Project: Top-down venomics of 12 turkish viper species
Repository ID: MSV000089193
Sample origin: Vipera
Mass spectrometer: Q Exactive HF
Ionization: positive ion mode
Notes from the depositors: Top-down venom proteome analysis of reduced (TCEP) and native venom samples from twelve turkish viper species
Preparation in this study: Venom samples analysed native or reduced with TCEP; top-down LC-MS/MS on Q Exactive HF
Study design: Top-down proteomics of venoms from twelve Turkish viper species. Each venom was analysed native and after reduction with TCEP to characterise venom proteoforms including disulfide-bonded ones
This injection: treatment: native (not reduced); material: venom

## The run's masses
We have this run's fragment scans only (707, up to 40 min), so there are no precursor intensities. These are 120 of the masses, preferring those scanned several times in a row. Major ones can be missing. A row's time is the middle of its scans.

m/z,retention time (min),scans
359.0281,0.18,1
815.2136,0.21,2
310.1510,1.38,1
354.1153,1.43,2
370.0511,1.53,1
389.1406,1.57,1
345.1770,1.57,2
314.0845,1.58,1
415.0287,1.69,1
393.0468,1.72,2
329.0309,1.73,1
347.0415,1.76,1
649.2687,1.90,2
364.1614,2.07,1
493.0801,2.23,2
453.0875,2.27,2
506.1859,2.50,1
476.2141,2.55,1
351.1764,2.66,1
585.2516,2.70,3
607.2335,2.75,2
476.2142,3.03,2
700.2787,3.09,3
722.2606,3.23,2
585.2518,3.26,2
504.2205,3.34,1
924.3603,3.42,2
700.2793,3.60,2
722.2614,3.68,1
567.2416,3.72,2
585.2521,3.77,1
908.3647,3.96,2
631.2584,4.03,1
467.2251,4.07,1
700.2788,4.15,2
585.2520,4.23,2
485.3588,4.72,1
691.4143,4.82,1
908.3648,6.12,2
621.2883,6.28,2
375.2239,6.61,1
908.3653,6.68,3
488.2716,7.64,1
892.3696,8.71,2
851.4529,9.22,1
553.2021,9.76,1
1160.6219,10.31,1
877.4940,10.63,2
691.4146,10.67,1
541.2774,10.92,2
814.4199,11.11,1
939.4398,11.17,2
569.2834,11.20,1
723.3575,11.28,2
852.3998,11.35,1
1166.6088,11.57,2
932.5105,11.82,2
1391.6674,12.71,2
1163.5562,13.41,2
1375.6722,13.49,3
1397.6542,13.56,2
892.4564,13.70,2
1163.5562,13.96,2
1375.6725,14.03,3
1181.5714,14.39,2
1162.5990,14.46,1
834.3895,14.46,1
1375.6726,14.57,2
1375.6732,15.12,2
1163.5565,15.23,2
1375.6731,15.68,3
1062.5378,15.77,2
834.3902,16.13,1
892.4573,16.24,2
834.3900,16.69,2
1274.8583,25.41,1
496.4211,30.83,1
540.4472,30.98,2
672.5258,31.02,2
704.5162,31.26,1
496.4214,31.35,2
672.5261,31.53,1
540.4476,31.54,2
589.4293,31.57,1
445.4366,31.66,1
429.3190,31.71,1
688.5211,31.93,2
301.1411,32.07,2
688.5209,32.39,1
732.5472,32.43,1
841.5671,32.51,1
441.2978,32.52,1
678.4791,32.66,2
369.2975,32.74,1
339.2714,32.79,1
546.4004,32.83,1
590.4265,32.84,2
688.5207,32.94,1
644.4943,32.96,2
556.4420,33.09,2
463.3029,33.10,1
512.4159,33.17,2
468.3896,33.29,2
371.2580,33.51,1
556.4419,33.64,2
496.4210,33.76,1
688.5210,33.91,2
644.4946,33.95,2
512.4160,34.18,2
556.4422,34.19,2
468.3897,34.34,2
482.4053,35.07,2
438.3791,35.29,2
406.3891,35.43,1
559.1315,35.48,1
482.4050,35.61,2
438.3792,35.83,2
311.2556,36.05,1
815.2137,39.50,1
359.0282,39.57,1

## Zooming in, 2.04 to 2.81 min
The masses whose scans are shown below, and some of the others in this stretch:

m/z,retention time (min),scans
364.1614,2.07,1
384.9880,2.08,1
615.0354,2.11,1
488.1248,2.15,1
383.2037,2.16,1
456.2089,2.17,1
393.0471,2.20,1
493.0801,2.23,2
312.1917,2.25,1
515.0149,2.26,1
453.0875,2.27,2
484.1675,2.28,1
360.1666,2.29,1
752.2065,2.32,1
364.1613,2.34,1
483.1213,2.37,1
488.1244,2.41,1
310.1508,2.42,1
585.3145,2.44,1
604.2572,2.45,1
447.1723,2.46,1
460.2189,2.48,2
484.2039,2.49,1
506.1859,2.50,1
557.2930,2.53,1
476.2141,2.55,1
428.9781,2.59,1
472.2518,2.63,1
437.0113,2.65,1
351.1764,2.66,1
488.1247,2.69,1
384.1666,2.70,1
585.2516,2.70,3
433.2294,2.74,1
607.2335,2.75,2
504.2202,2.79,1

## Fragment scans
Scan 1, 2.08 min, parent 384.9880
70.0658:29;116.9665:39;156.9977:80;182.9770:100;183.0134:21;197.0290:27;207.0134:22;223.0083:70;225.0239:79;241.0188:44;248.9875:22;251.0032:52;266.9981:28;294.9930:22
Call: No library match. No formula scored well. Small ions: 70.0658 C4H8N+. Commonly read as 70.0658 (proline immonium), though other structures fit.

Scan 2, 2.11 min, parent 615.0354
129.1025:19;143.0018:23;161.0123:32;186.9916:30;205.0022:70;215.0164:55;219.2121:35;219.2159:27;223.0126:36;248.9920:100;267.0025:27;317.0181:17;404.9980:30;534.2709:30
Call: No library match. No formula scored well. Small ions: 129.1025 C6H13N2O+.

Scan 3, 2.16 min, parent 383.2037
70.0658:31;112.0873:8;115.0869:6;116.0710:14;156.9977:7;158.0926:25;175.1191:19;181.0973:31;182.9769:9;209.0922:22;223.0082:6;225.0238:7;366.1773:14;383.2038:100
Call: C16H27N6O5+; most likely C16H26N6O5 as [M+H]+. No structure assigned. Likely class: Polypeptides.
Chance of each structure for C16H26N6O5 [M+H]+: PyroGlu-Pro-Arg, NC(N)=NCCCC(NC(=O)C1CCCN1C(=O)C1CCC(=O)N1)C(=O)O, p=0.47 | something else, p=0.53
Peak formulas, by exact mass: 383.2038 = precursor | 366.1773 = C16H24N5O5+ (NH3 lost) | 209.0922 = C10H13N2O3+ | 181.0973 = C9H13N2O2+ | 175.1191 = C6H15N4O2+ | 158.0926 = C6H12N3O2+ | 116.0710 = C5H10NO2+ | 115.0869 = C5H11N2O+ | 112.0873 = C5H10N3+ | 70.0658 = C4H8N+

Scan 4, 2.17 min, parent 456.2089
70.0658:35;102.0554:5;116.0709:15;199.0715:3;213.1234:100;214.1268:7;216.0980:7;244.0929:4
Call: Ion formula C19H30N5O8+; adduct and structure open.
Peak formulas, by exact mass: 216.0980 = C8H14N3O4+ | 213.1234 = C10H17N2O3+ | 116.0709 = C5H10NO2+ | 102.0554 = C4H8NO2+ | 70.0658 = C4H8N+

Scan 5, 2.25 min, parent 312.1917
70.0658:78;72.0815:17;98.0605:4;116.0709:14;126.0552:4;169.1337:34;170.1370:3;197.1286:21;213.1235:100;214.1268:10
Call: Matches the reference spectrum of Val-pro-pro. Formula C15H25N3O4, ion [M+H]+, structure CC(C)C(N)C(=O)N1CCCC1C(=O)N1CCCC1C(=O)O. Class: Polypeptides.
Peak formulas, by exact mass: 213.1235 = C10H17N2O3+ from *N1CCCC1C(=O)N1CCCC1C(=O)O | 197.1286 = C10H17N2O2+ from *C(=O)C1CCCN1C(=O)C(N)C(C)C | 169.1337 = C9H17N2O+ from *C1CCCN1C(=O)C(N)C(C)C | 116.0709 = C5H10NO2+ from *N1CCCC1C(=O)O | 72.0815 = C4H10N+ valine immonium | 70.0658 = C4H8N+ pyrrolinium (proline/pyrrolidine immonium)

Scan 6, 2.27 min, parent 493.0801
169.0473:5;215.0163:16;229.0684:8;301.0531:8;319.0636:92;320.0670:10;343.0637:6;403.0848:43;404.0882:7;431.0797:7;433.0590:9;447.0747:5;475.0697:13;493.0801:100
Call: C16H22NaO16+; most likely C16H22O16 as [M+Na]+. No structure assigned. Likely class: Carboxylic acids and derivatives.
Chance of each structure for C16H22O16 [M+Na]+: O=C(O)CC(O)(CC(=O)OCC(O)C(O)COC(=O)CC(O)(CC(=O)O)C(=O)O)C(=O)O (in silico), p=0.18 | O=C(O)CC(O)(CC(=O)OCC(O)C(CO)OC(=O)CC(O)(CC(=O)O)C(=O)O)C(=O)O (in silico), p=0.03 | something else, p=0.79
Peak formulas, by exact mass: 493.0801 = precursor | 475.0697 = C16H20NaO15+ (H2O lost) | 447.0747 = C15H20NaO14+ (CH2O2 lost) | 433.0590 = C14H18NaO14+ (C2H4O2 lost) | 431.0797 = C15H20NaO13+ (CH2O3 lost) | 403.0848 = C14H20NaO12+ (C2H2O4 lost) | 343.0637 = C12H16NaO10+ | 319.0636 = C10H16NaO10+ | 301.0531 = C10H14NaO9+ | 229.0684 = C8H14NaO6+ | 215.0163 = C6H8NaO7+ | 169.0473 = C6H10NaO4+

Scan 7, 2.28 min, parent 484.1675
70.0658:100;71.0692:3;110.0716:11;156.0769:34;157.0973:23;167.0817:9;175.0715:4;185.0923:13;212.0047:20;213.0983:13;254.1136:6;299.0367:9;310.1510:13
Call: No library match. Formula candidates: C19H26N5O10+, score 0.19. Small ions: 167.0817 C8H11N2O2+, 157.0973 C7H13N2O2+, 156.0769 C6H10N3O2+, 110.0716 C5H8N3+, 70.0658 C4H8N+. Commonly read as 70.0658 (proline immonium), though other structures fit.

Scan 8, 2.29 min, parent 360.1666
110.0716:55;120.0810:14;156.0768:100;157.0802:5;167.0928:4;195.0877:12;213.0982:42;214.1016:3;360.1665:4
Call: [M+H]+ of C17H21N5O4; a weak lead is NC(Cc1ccccc1)C(=O)NCC(=O)NC(Cc1cnc[nH]1)C(=O)O or something close to it. Likely class: Polypeptides.
Peak formulas, by exact mass: 360.1665 = precursor | 213.0982 = C8H13N4O3+ | 195.0877 = C8H11N4O2+ | 167.0928 = C7H11N4O+ | 156.0768 = C6H10N3O2+ | 120.0810 = C8H10N+ | 110.0716 = C5H8N3+

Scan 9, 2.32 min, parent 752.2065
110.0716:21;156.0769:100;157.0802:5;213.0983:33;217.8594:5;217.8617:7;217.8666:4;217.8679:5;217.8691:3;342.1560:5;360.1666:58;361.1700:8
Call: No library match. No formula scored well. Small ions: 156.0769 C6H10N3O2+, 110.0716 C5H8N3+. Commonly read as 110.0716 (histidine immonium), though other structures fit.

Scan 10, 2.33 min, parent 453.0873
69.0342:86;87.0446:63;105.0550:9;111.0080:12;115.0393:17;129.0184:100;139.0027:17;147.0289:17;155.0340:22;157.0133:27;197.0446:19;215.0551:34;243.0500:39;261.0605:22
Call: C16H21O15+; most likely C16H20O15 as [M+H]+. No structure assigned.
Peak formulas, by exact mass: 261.0605 = C10H13O8+ | 243.0500 = C10H11O7+ | 215.0551 = C9H11O6+ | 197.0446 = C9H9O5+ | 157.0133 = C6H5O5+ | 155.0340 = C7H7O4+ | 147.0289 = C5H7O5+ | 129.0184 = C5H5O4+ | 115.0393 = C5H7O3+ | 111.0080 = C5H3O3+ | 105.0550 = C4H9O3+ | 87.0446 = C4H7O2+ | 69.0342 = C4H5O+

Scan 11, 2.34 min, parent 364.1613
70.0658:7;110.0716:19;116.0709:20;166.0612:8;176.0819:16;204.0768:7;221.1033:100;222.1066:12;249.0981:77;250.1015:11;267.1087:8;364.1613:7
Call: Likely Pglu-his-pro, O=C1CCC(C(=O)NC(Cc2c[nH]cn2)C(=O)N2CCCC2C(=O)O)N1 or a close isomer (C16H21N5O5, [M+H]+). Likely class: Polypeptides.
Peak formulas, by exact mass: 364.1613 = precursor | 249.0981 = C11H13N4O3+ | 221.1033 = C10H13N4O2+ | 204.0768 = C10H10N3O2+ | 176.0819 = C9H10N3O+ | 166.0612 = C7H8N3O2+ | 116.0709 = C5H10NO2+ | 110.0716 = C5H8N3+ | 70.0658 = C4H8N+

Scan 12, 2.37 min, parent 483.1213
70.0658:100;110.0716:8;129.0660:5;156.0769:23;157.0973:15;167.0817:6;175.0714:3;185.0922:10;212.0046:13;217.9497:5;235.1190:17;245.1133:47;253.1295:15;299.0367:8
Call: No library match. Formula candidates: C16H27N4O9S2+, score 0.26. Small ions: 167.0817 C8H11N2O2+, 157.0973 C7H13N2O2+, 156.0769 C6H10N3O2+, 110.0716 C5H8N3+, 70.0658 C4H8N+. Commonly read as 70.0658 (proline immonium), though other structures fit.

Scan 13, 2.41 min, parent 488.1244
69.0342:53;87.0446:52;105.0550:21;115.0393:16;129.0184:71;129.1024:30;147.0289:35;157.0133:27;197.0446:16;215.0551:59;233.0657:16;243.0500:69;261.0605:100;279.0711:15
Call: C16H26NO16+; most likely C16H22O16 as [M+NH4]+. No structure assigned. Likely class: Carboxylic acids and derivatives.
Chance of each structure for C16H22O16 [M+NH4]+: O=C(O)CC(O)(CC(=O)OCC(O)C(O)COC(=O)CC(O)(CC(=O)O)C(=O)O)C(=O)O (in silico), p=0.13 | something else, p=0.87
Peak formulas, by exact mass: 279.0711 = C10H15O9+ | 261.0605 = C10H13O8+ | 243.0500 = C10H11O7+ | 233.0657 = C9H13O7+ | 215.0551 = C9H11O6+ | 197.0446 = C9H9O5+ | 157.0133 = C6H5O5+ | 147.0289 = C5H7O5+ | 129.0184 = C5H5O4+ | 115.0393 = C5H7O3+ | 105.0550 = C4H9O3+ | 87.0446 = C4H7O2+ | 69.0342 = C4H5O+

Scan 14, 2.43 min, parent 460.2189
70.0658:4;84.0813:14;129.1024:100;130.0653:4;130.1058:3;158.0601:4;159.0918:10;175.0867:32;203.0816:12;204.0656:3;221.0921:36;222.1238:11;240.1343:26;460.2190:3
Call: Ion formula C22H30N5O6+; adduct and structure open. Likely class: Carboxylic acids and derivatives.
Peak formulas, by exact mass: 460.2190 = precursor | 240.1343 = C11H18N3O3+ | 222.1238 = C11H16N3O2+ | 221.0921 = C11H13N2O3+ | 203.0816 = C11H11N2O2+ | 175.0867 = C10H11N2O+ | 159.0918 = C10H11N2+ | 129.1024 = C6H13N2O+ | 84.0813 = C5H10N+

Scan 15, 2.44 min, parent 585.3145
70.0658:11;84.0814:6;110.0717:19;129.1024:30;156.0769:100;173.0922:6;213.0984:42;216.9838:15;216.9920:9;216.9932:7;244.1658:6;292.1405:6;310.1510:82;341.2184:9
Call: C28H41N8O6+; most likely C28H40N8O6 as [M+H]+. No structure assigned. Likely class: Polypeptides.
Chance of each structure for C28H40N8O6 [M+H]+: NCCCCC(NC(=O)C(N)Cc1ccccc1)C(=O)N1CCCC1C(=O)NCC(=O)NC(Cc1cnc[nH]1)C(=O)O (in silico), p=0.18 | something else, p=0.82
Peak formulas, by exact mass: 310.1510 = C11H18N8O3+• | 244.1658 = C11H22N3O3+ | 213.0984 = C8H13N4O3+ | 173.0922 = C7H13N2O3+ | 156.0769 = C6H10N3O2+ | 129.1024 = C6H13N2O+ | 110.0717 = C5H8N3+ | 84.0814 = C5H10N+ | 70.0658 = C4H8N+

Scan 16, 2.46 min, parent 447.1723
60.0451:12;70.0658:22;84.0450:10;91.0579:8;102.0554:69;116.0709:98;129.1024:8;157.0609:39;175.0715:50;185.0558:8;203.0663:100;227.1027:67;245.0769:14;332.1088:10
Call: C17H27N4O10+; most likely C17H26N4O10 as [M+H]+. No structure assigned. Likely class: Polypeptides.
Chance of each structure for C17H26N4O10 [M+H]+: NC(CO)C(=O)NC(CC(=O)O)C(=O)NC(CCC(=O)O)C(=O)N1CCCC1C(=O)O (in silico), p=0.16 | something else, p=0.84
Peak formulas, by exact mass: 245.0769 = C9H13N2O6+ | 227.1027 = C10H15N2O4+ | 203.0663 = C7H11N2O5+ | 185.0558 = C7H9N2O4+ | 175.0715 = C6H11N2O4+ | 157.0609 = C6H9N2O3+ | 129.1024 = C6H13N2O+ | 116.0709 = C5H10NO2+ | 102.0554 = C4H8NO2+ | 84.0450 = C4H6NO+ | 70.0658 = C4H8N+ | 60.0451 = C2H6NO+

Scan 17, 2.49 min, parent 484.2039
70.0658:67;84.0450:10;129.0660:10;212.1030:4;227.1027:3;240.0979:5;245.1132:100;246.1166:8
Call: Ion formula C20H30N5O9+; adduct and structure open. Likely class: Polypeptides.
Peak formulas, by exact mass: 245.1132 = C10H17N2O5+ | 240.0979 = C10H14N3O4+ | 212.1030 = C9H14N3O3+ | 129.0660 = C5H9N2O2+ | 84.0450 = C4H6NO+ | 70.0658 = C4H8N+

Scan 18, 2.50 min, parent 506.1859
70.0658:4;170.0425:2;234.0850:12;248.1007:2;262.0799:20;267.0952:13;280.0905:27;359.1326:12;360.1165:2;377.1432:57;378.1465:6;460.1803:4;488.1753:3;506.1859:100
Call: C20H29N5NaO9+; most likely C20H29N5O9 as [M+Na]+. No structure assigned. Another ion of the same compound would help confirm this.
Peak formulas, by exact mass: 506.1859 = precursor | 488.1753 = C20H27N5NaO8+ (H2O lost) | 460.1803 = C19H27N5NaO7+ (CH2O2 lost) | 360.1165 = C12H18N5O8+ | 359.1326 = C14H24NaO9+ | 70.0658 = C4H8N+

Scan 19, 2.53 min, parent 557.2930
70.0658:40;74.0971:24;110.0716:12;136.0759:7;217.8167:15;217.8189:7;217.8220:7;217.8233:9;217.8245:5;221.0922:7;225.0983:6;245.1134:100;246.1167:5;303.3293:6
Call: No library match. No formula scored well. Small ions: 136.0759 C8H10NO+, 110.0716 C5H8N3+, 74.0971 C4H12N+, 70.0658 C4H8N+. Commonly read as 70.0658 (proline immonium), though other structures fit.

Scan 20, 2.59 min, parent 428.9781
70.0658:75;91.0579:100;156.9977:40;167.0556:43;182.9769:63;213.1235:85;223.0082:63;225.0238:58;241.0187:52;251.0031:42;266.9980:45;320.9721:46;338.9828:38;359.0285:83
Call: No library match. No formula scored well. Small ions: 70.0658 C4H8N+. Commonly read as 70.0658 (proline immonium), though other structures fit.

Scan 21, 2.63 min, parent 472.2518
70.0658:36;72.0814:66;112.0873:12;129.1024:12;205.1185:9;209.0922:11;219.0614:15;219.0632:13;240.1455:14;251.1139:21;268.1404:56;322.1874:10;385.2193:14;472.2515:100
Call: Tentative composition C19H34N7O7+.
Peak formulas, by exact mass: 472.2515 = precursor | 219.0632 = C8H7N6O2+ | 219.0614 = C7H11N2O6+ | 209.0922 = C10H13N2O3+ | 205.1185 = C8H17N2O4+ | 129.1024 = C6H13N2O+ | 112.0873 = C5H10N3+ | 72.0814 = C4H10N+ | 70.0658 = C4H8N+

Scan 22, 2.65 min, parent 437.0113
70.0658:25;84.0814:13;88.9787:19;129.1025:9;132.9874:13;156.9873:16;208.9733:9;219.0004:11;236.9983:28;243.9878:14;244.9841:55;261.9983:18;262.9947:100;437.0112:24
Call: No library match. No formula scored well. Small ions: 129.1025 C6H13N2O+, 84.0814 C5H10N+, 70.0658 C4H8N+. Commonly read as 70.0658 (proline immonium), though other structures fit.

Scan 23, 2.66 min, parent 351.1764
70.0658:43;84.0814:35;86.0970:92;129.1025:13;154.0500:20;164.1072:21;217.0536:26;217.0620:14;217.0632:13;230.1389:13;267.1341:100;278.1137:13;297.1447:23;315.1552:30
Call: C14H27N2O8+; most likely C14H26N2O8 as [M+H]+. No structure assigned. Likely class: Carboxylic acids and derivatives.
Chance of each structure for C14H26N2O8 [M+H]+: CC(C)CC(NCC(=O)C(O)C(O)C(O)CO)C(=O)NCC(=O)O (in silico), p=0.10 | CC(C)CC(NC(C=O)C(O)C(O)C(O)CO)C(=O)NCC(=O)O (in silico), p=0.03 | something else, p=0.87
Peak formulas, by exact mass: 315.1552 = C14H23N2O6+ (2 H2O lost) | 297.1447 = C14H21N2O5+ (3 H2O lost) | 267.1341 = C13H19N2O4+ | 230.1389 = C11H20NO4+ | 164.1072 = C10H14NO+ | 154.0500 = C7H8NO3+ | 129.1025 = C6H13N2O+ | 86.0970 = C5H12N+ | 84.0814 = C5H10N+ | 70.0658 = C4H8N+

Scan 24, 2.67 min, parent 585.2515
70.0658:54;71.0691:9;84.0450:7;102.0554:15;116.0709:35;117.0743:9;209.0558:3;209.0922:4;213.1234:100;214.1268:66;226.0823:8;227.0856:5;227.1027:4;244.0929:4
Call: Ion formula C24H37N6O11+; adduct and structure open. Likely class: Polypeptides.
Peak formulas, by exact mass: 244.0929 = C9H14N3O5+ | 227.1027 = C10H15N2O4+ | 227.0856 = C18H11+ | 226.0823 = C9H12N3O4+ | 213.1234 = C10H17N2O3+ | 209.0922 = C10H13N2O3+ | 116.0709 = C5H10NO2+ | 102.0554 = C4H8NO2+ | 84.0450 = C4H6NO+ | 70.0658 = C4H8N+

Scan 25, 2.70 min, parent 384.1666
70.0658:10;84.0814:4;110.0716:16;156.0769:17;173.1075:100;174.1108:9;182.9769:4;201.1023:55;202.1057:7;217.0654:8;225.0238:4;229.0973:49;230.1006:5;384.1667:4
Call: Ion formula C19H22N5O4+; adduct and structure open. Likely class: Carboxylic acids and derivatives.
Peak formulas, by exact mass: 384.1667 = precursor | 229.0973 = C13H13N2O2+ | 217.0654 = C16H9O+ | 201.1023 = C12H13N2O+ | 173.1075 = C11H13N2+ | 156.0769 = C6H10N3O2+ | 110.0716 = C5H8N3+ | 70.0658 = C4H8N+

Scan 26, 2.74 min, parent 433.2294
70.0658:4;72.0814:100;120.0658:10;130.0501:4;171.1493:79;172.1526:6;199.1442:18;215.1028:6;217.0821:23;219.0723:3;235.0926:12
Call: C18H33N4O8+; most likely C18H32N4O8 as [M+H]+. No structure assigned. Likely class: Polypeptides.
Chance of each structure for C18H32N4O8 [M+H]+: CC(C)C(N)C(=O)NC(C(=O)NC(CC(=O)O)C(=O)NC(C(=O)O)C(C)O)C(C)C (in silico), p=0.19 | something else, p=0.81
Peak formulas, by exact mass: 235.0926 = C8H15N2O6+ | 217.0821 = C8H13N2O5+ | 215.1028 = C9H15N2O4+ | 199.1442 = C10H19N2O2+ | 171.1493 = C9H19N2O+ | 120.0658 = C4H10NO3+ | 72.0814 = C4H10N+ | 70.0658 = C4H8N+

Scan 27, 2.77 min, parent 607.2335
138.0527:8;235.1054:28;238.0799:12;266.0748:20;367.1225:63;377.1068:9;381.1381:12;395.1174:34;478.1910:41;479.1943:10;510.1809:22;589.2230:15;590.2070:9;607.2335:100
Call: C24H36N6NaO11+; most likely C24H36N6O11 as [M+Na]+. No structure assigned. Another ion of the same compound would help confirm this.
Peak formulas, by exact mass: 607.2335 = precursor | 590.2070 = C24H33N5NaO11+ (NH3 lost) | 589.2230 = C24H34N6NaO10+ (H2O lost) | 510.1809 = C19H29N5NaO10+ (C5H7NO lost) | 478.1910 = C19H29N5NaO8+ | 138.0527 = C5H9NNaO2+

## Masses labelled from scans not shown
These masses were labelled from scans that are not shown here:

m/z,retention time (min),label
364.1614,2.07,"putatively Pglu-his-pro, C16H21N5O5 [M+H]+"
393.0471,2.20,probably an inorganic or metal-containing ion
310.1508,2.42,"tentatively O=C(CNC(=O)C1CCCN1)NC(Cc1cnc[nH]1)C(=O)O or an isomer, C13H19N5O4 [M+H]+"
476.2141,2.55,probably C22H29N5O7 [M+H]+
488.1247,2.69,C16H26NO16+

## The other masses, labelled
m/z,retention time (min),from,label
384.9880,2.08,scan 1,unknown
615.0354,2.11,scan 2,unknown
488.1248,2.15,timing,probably [M+NH4]+ of the molecule that gives 493.0801 (C16H22O16)
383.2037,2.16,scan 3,probably C16H26N6O5 [M+H]+
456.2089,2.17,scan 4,C19H30N5O8+
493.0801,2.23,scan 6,probably C16H22O16 [M+Na]+
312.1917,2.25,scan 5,"putatively Val-pro-pro, C15H25N3O4 [M+H]+"
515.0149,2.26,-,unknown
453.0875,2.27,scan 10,probably C16H20O15 [M+H]+
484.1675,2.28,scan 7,unknown
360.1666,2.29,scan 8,"tentatively NC(Cc1ccccc1)C(=O)NCC(=O)NC(Cc1cnc[nH]1)C(=O)O or an isomer, C17H21N5O4 [M+H]+"
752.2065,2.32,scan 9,unknown
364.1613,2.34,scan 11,"likely Pglu-his-pro or an isomer, C16H21N5O5 [M+H]+"
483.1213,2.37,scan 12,unknown
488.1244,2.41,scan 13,probably C16H22O16 [M+NH4]+
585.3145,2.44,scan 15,probably C28H40N8O6 [M+H]+
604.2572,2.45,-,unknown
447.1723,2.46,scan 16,probably C17H26N4O10 [M+H]+
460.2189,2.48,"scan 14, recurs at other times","C22H30N5O6+ (perhaps background, or a peak's tail)"
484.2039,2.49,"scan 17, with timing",probably [M+H]+ of the molecule that gives 506.1859 (C20H29N5O9)
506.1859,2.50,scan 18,probably C20H29N5O9 [M+Na]+
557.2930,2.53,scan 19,unknown
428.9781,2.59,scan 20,unknown
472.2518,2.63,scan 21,tentatively C19H34N7O7+
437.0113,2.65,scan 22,unknown
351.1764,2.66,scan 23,probably C14H26N2O8 [M+H]+
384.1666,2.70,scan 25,C19H22N5O4+
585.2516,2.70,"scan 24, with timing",probably [M+H]+ of the molecule that gives 607.2335 (C24H36N6O11)
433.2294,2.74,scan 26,probably C18H32N4O8 [M+H]+
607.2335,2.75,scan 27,probably C24H36N6O11 [M+Na]+
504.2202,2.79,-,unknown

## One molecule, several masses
- At 2.23 min, 2 masses probably come from one molecule, C16H22O16: 493.0801 [M+Na]+ and 488.1248 [M+NH4]+.
- At 2.50 min, 2 masses probably come from one molecule, C20H29N5O9: 506.1859 [M+Na]+ and 484.2039 [M+H]+.
- At 2.75 min, 2 masses probably come from one molecule, C24H36N6O11: 607.2335 [M+Na]+ and 585.2516 [M+H]+.